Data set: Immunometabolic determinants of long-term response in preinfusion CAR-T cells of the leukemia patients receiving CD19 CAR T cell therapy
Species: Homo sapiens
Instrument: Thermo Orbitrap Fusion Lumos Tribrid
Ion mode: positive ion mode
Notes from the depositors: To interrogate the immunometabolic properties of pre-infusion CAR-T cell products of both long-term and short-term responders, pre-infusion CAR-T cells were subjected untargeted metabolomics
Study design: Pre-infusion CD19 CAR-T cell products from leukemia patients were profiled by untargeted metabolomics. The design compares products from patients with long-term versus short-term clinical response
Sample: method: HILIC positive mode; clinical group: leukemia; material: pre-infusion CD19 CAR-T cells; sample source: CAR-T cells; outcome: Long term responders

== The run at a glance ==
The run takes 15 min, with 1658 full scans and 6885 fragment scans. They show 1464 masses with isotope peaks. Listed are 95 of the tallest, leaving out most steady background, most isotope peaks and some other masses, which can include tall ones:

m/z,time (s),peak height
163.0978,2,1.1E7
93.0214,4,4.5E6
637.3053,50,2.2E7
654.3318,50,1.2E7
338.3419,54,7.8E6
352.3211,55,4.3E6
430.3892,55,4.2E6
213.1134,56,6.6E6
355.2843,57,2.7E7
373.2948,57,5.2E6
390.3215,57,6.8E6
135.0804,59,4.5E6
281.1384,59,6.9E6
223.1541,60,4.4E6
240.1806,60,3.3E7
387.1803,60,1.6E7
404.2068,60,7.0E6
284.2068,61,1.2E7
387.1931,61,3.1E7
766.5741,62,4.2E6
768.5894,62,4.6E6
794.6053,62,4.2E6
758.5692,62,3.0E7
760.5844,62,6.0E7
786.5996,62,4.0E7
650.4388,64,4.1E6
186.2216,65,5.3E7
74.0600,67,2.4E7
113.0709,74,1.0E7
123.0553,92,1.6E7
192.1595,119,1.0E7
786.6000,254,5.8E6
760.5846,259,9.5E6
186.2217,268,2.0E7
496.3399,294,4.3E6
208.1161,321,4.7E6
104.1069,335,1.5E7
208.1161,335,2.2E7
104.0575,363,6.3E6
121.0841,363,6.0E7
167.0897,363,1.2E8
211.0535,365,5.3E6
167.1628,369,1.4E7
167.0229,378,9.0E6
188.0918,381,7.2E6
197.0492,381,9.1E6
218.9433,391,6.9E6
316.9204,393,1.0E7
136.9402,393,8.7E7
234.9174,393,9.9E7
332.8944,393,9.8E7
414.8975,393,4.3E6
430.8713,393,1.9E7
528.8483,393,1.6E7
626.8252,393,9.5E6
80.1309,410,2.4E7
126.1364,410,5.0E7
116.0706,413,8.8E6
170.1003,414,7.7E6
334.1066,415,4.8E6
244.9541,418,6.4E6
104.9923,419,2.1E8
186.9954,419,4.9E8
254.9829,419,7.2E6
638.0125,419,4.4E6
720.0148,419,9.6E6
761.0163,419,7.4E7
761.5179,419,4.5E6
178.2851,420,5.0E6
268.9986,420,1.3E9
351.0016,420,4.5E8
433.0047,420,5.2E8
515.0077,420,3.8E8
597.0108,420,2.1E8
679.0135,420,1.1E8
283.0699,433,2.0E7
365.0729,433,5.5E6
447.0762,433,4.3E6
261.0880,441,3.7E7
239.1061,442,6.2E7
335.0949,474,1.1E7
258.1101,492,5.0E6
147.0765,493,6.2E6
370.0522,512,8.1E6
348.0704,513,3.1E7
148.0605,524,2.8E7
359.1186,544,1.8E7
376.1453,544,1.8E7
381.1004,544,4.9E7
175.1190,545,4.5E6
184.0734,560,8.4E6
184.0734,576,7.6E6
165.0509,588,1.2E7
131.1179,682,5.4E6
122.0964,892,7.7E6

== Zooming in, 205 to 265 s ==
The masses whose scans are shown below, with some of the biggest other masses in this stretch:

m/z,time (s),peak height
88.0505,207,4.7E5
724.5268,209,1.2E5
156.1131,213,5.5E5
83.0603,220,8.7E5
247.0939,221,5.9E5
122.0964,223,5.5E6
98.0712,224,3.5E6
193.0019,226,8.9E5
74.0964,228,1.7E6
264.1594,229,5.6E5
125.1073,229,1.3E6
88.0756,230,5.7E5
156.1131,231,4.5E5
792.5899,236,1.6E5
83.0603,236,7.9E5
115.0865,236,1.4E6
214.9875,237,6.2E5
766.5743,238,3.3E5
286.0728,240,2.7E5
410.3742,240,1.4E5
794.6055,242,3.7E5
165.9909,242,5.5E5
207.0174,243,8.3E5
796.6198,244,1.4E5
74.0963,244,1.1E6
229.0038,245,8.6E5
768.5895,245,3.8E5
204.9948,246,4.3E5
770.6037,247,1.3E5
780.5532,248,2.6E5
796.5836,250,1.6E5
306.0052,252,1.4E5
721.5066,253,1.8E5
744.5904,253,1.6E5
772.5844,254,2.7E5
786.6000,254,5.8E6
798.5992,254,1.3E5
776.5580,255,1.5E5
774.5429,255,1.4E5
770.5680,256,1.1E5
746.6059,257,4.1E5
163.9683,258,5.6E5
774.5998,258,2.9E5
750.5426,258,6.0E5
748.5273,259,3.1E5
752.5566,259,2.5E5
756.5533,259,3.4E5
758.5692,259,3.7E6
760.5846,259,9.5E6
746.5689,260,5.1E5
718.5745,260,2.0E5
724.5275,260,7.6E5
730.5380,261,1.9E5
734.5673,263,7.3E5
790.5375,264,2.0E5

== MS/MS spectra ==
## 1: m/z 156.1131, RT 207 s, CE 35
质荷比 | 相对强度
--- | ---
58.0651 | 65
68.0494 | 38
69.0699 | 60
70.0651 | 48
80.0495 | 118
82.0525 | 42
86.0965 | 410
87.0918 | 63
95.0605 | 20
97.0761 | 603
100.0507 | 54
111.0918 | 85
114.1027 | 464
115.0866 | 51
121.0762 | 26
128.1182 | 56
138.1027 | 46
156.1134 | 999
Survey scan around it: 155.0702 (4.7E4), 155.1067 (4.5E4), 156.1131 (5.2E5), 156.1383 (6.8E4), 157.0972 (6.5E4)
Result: Likely formula C7H13N3O ([M+H]+, ion C7H14N3O+). Estimated probability 0.85.
Fragment ions: m/z 58.0651 C3H8N+; m/z 68.0494 C4H6N+; m/z 69.0699 C5H9+; m/z 70.0651 C4H8N+; m/z 80.0495 C5H6N+; m/z 86.0965 C5H12N+; m/z 87.0918 C4H11N2+; m/z 97.0761 C5H9N2+; m/z 100.0507 C3H6N3O+; m/z 111.0918 C6H11N2+; m/z 114.1027 C5H12N3+; m/z 115.0866 C5H11N2O+; m/z 121.0762 C7H9N2+; m/z 128.1182 C6H14N3+; m/z 138.1027 C7H12N3+; m/z 156.1134 C7H14N3O+ (precursor)

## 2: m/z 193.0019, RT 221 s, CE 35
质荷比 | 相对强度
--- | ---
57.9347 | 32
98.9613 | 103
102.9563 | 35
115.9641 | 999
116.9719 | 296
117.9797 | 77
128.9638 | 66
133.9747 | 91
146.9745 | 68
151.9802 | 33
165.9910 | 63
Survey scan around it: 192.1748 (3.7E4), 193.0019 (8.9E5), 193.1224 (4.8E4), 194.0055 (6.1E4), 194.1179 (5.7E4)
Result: Reads as inorganic or metal-containing ion. Estimated probability 0.80.

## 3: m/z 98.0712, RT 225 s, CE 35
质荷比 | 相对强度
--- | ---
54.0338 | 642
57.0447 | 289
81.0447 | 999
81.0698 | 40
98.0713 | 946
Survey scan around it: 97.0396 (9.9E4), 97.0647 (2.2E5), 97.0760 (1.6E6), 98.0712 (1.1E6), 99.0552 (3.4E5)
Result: Likely formula C4H7N3 ([M+H]+, ion C4H8N3+). Estimated probability 0.83.
Fragment ions: m/z 54.0338 C3H4N+; m/z 57.0447 C2H5N2+; m/z 81.0447 C4H5N2+; m/z 98.0713 C4H8N3+ (precursor)

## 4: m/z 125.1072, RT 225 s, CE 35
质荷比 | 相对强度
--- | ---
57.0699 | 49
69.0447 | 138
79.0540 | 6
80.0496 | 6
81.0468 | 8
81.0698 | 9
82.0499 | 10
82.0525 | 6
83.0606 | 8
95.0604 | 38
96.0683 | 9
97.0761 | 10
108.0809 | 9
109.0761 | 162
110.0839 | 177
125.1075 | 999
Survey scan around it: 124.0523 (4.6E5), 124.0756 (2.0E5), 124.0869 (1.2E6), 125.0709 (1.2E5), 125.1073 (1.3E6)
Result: Ion formula C7H13N2+; adduct and structure open. Estimated probability 1.00.
Fragment ions: m/z 57.0699 C4H9+; m/z 69.0447 C3H5N2+; m/z 81.0698 C6H9+; m/z 83.0606 C4H7N2+; m/z 95.0604 C5H7N2+; m/z 97.0761 C5H9N2+; m/z 108.0809 C7H10N+; m/z 109.0761 C6H9N2+; m/z 125.1075 C7H13N2+ (precursor)

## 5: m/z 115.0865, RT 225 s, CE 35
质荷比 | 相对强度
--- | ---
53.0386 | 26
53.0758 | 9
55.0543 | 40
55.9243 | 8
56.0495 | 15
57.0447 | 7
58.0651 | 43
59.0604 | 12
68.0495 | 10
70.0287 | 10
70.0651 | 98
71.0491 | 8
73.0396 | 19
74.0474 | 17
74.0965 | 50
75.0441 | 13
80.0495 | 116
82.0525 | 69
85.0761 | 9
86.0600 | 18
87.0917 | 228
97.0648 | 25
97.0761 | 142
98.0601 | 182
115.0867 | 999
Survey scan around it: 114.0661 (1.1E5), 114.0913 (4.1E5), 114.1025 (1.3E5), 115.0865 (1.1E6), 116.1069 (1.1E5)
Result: Ion formula C5H11N2O+; adduct and structure open. Estimated probability 1.00.
Fragment ions: m/z 53.0386 C4H5+; m/z 55.0543 C4H7+; m/z 56.0495 C3H6N+; m/z 58.0651 C3H8N+; m/z 59.0604 C2H7N2+; m/z 68.0495 C4H6N+; m/z 70.0287 C3H4NO+; m/z 70.0651 C4H8N+; m/z 73.0396 C2H5N2O+; m/z 80.0495 C5H6N+; m/z 85.0761 C4H9N2+; m/z 86.0600 C4H8NO+; m/z 87.0917 C4H11N2+; m/z 97.0761 C5H9N2+; m/z 98.0601 C5H8NO+; m/z 115.0867 C5H11N2O+ (precursor)

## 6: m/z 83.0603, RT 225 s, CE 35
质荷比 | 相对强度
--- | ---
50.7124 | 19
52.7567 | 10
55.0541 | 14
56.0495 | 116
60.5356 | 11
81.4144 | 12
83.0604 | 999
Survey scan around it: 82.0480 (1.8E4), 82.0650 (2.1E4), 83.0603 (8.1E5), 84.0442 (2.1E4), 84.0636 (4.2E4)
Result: Likely formula C4H6N2 ([M+H]+, ion C4H7N2+). Estimated probability 0.90. Class: Azoles. This scan alone may not settle the call.
Candidates for C4H6N2 [M+H]+, with the chance of each: 0.47 Fomepizole, Cc1cn[nH]c1; 0.05 4-methylimidazole, Cc1cnc[nH]1; 0.03 N-methylpyrazole, Cn1cccn1; 0.45 other
Fragment ions: m/z 56.0495 C3H6N+; m/z 83.0604 C4H7N2+ (precursor)

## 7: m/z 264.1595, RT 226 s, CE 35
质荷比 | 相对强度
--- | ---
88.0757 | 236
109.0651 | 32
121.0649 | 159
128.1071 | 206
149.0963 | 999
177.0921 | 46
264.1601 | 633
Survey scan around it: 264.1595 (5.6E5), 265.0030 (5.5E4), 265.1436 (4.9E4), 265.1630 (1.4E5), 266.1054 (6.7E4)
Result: Ion formula C15H22NO3+; adduct and structure open. Estimated probability 1.00. Class: Organooxygen compounds.
Fragment ions: m/z 88.0757 C4H10NO+; m/z 121.0649 C8H9O+; m/z 128.1071 C7H14NO+; m/z 149.0963 C10H13O+; m/z 264.1601 C15H22NO3+ (precursor)

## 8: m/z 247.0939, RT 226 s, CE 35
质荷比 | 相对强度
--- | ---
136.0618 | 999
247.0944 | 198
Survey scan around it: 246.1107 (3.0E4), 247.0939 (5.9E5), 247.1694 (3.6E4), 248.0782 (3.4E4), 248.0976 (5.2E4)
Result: Ion formula C10H11N6O2+; adduct and structure open. Estimated probability 0.95.
Candidates for C10H10N6O2 [M+H]+, with the chance of each: 0.09 Nc1ncnc2c1ncn2C1CCC(=O)NC1=O (in silico); 0.06 O=C1CCC(C(=O)Nc2ncnc3nc[nH]c23)N1 (in silico); 0.85 other
Fragment ions: m/z 136.0618 C5H6N5+; m/z 247.0944 C10H11N6O2+ (precursor)

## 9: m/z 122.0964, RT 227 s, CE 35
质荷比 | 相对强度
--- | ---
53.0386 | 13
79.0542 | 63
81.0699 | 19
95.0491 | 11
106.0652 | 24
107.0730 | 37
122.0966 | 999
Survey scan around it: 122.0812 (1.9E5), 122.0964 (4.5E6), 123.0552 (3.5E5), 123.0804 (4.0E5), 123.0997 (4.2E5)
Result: Ion formula C8H12N+; adduct and structure open. Estimated probability 1.00. Class: Pyridines and derivatives.
Fragment ions: m/z 53.0386 C4H5+; m/z 79.0542 C6H7+; m/z 81.0699 C6H9+; m/z 106.0652 C7H8N+; m/z 107.0730 C7H9N+•; m/z 122.0966 C8H12N+ (precursor)

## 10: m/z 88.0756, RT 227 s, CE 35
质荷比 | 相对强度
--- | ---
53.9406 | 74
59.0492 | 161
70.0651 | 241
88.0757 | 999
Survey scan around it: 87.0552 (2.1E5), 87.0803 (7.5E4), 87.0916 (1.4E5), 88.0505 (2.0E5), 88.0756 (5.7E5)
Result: Ion formula C4H10NO+; adduct and structure open. Estimated probability 0.99.
Candidates for C4H9NO [M+H]+, with the chance of each: 0.27 2-aminobut-3-en-2-ol, C=CC(C)(N)O; 0.08 2-(1-Aziridinyl)ethanol, OCCN1CC1; 0.07 1,2-dimethylaziridin-2-ol, CN1CC1(C)O; 0.58 other
Fragment ions: m/z 59.0492 C3H7O+; m/z 70.0651 C4H8N+; m/z 88.0757 C4H10NO+ (precursor)

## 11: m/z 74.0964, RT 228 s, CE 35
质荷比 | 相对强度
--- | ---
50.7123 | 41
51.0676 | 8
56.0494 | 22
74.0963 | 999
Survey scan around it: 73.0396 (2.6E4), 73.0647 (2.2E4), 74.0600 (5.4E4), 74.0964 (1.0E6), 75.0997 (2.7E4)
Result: Ion formula C4H12N+; adduct and structure open. This scan alone may not settle the call.

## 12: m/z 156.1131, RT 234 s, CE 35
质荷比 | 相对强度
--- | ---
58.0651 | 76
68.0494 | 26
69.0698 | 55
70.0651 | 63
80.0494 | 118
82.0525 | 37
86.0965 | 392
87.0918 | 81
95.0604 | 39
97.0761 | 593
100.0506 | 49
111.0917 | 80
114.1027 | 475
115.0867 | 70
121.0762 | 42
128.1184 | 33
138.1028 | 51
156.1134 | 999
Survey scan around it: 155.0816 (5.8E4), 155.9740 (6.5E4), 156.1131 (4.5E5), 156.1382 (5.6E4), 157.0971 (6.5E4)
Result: Ion formula C7H14N3O+; adduct and structure open. Estimated probability 0.98.
Fragment ions: m/z 58.0651 C3H8N+; m/z 68.0494 C4H6N+; m/z 69.0698 C5H9+; m/z 70.0651 C4H8N+; m/z 80.0494 C5H6N+; m/z 86.0965 C5H12N+; m/z 87.0918 C4H11N2+; m/z 95.0604 C5H7N2+; m/z 97.0761 C5H9N2+; m/z 100.0506 C3H6N3O+; m/z 111.0917 C6H11N2+; m/z 114.1027 C5H12N3+; m/z 115.0867 C5H11N2O+; m/z 121.0762 C7H9N2+; m/z 128.1184 C6H14N3+; m/z 138.1028 C7H12N3+; m/z 156.1134 C7H14N3O+ (precursor)

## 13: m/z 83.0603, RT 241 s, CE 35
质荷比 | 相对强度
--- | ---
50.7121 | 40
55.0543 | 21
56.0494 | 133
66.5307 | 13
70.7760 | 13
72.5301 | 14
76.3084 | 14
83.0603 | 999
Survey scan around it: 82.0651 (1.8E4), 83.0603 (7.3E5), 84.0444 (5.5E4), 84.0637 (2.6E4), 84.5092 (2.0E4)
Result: Ion formula C4H7N2+; adduct and structure open. Estimated probability 1.00. Class: Azoles. Possibly formed in the source.
Fragment ions: m/z 56.0494 C3H6N+; m/z 83.0603 C4H7N2+ (precursor)

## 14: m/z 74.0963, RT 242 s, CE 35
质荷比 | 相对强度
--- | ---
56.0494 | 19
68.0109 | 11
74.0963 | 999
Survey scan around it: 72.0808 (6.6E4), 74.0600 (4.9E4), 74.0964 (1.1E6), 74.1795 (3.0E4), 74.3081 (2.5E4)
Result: Ion formula C4H12N+; adduct and structure open. This scan alone may not settle the call.

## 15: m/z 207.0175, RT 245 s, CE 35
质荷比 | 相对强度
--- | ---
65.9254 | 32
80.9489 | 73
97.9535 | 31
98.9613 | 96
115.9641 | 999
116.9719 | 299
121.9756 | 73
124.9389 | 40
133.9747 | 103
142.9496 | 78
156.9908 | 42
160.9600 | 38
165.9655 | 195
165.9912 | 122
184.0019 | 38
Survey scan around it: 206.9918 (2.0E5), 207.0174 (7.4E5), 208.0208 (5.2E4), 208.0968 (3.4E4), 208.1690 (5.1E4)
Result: Reads as inorganic or metal-containing ion. Estimated probability 0.80.

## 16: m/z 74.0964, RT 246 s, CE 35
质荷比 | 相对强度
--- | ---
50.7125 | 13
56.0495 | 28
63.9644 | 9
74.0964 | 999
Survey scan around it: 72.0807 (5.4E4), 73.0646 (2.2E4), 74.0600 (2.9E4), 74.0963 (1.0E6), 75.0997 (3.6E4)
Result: Ion formula C4H12N+; adduct and structure open. This scan alone may not settle the call.

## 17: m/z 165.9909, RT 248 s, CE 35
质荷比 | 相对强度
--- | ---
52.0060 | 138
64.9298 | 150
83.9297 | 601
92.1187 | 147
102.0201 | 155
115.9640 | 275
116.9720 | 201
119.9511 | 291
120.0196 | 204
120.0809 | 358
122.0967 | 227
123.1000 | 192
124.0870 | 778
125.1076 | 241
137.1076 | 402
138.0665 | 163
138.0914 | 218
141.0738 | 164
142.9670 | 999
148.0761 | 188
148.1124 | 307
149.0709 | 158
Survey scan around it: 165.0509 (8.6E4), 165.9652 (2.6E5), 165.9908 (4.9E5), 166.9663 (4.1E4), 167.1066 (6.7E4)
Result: Not annotated.

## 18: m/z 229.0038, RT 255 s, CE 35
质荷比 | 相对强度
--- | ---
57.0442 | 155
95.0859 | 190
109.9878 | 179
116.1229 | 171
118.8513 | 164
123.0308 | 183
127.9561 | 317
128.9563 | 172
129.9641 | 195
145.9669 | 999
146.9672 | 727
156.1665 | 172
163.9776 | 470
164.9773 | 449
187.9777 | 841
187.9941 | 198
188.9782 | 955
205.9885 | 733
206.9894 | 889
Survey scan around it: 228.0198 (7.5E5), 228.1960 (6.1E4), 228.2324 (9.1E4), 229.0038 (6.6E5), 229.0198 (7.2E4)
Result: Reads as inorganic or metal-containing ion. Estimated probability 0.80.

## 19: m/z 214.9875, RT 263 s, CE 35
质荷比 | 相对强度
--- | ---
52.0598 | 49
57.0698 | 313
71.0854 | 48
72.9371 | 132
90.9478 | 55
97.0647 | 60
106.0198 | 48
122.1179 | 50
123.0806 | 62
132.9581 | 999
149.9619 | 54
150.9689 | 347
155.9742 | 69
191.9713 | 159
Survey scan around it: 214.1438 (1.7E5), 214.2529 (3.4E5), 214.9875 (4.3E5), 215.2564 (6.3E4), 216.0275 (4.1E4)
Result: Reads as inorganic or metal-containing ion. Estimated probability 0.80.

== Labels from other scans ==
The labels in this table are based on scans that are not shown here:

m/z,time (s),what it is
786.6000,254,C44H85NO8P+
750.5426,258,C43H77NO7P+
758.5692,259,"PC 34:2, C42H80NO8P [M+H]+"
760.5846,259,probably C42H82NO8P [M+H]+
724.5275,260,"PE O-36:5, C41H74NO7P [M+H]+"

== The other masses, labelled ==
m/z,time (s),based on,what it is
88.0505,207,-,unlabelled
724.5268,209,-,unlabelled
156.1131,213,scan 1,probably C7H13N3O [M+H]+
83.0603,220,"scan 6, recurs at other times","probably C4H6N2 [M+H]+ (perhaps background, or a peak's tail)"
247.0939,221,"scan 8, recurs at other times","C10H11N6O2+ (perhaps background, or a peak's tail)"
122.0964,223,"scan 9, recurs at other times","C8H12N+ (perhaps background, or a peak's tail)"
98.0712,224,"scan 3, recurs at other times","probably C4H7N3 [M+H]+ (perhaps background, or a peak's tail)"
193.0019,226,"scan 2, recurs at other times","probably an inorganic or metal-containing ion (perhaps background, or a peak's tail)"
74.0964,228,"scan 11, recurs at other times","probably C4H12N+ (perhaps background, or a peak's tail)"
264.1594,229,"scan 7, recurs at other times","C15H22NO3+ (perhaps background, or a peak's tail)"
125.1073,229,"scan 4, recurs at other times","C7H13N2+ (perhaps background, or a peak's tail)"
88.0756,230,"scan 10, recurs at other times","C4H10NO+ (perhaps background, or a peak's tail)"
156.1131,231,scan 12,C7H14N3O+
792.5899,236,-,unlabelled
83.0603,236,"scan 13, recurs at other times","C4H7N2+ (perhaps background, or a peak's tail)"
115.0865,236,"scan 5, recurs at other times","C5H11N2O+ (perhaps background, or a peak's tail)"
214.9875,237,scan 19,probably an inorganic or metal-containing ion
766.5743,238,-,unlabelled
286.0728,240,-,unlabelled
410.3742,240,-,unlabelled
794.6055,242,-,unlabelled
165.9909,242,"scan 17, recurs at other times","unlabelled (perhaps background, or a peak's tail)"
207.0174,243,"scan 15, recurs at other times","probably an inorganic or metal-containing ion (perhaps background, or a peak's tail)"
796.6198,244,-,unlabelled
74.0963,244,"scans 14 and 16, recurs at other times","probably C4H12N+ (perhaps background, or a peak's tail)"
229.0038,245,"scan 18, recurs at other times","probably an inorganic or metal-containing ion (perhaps background, or a peak's tail)"
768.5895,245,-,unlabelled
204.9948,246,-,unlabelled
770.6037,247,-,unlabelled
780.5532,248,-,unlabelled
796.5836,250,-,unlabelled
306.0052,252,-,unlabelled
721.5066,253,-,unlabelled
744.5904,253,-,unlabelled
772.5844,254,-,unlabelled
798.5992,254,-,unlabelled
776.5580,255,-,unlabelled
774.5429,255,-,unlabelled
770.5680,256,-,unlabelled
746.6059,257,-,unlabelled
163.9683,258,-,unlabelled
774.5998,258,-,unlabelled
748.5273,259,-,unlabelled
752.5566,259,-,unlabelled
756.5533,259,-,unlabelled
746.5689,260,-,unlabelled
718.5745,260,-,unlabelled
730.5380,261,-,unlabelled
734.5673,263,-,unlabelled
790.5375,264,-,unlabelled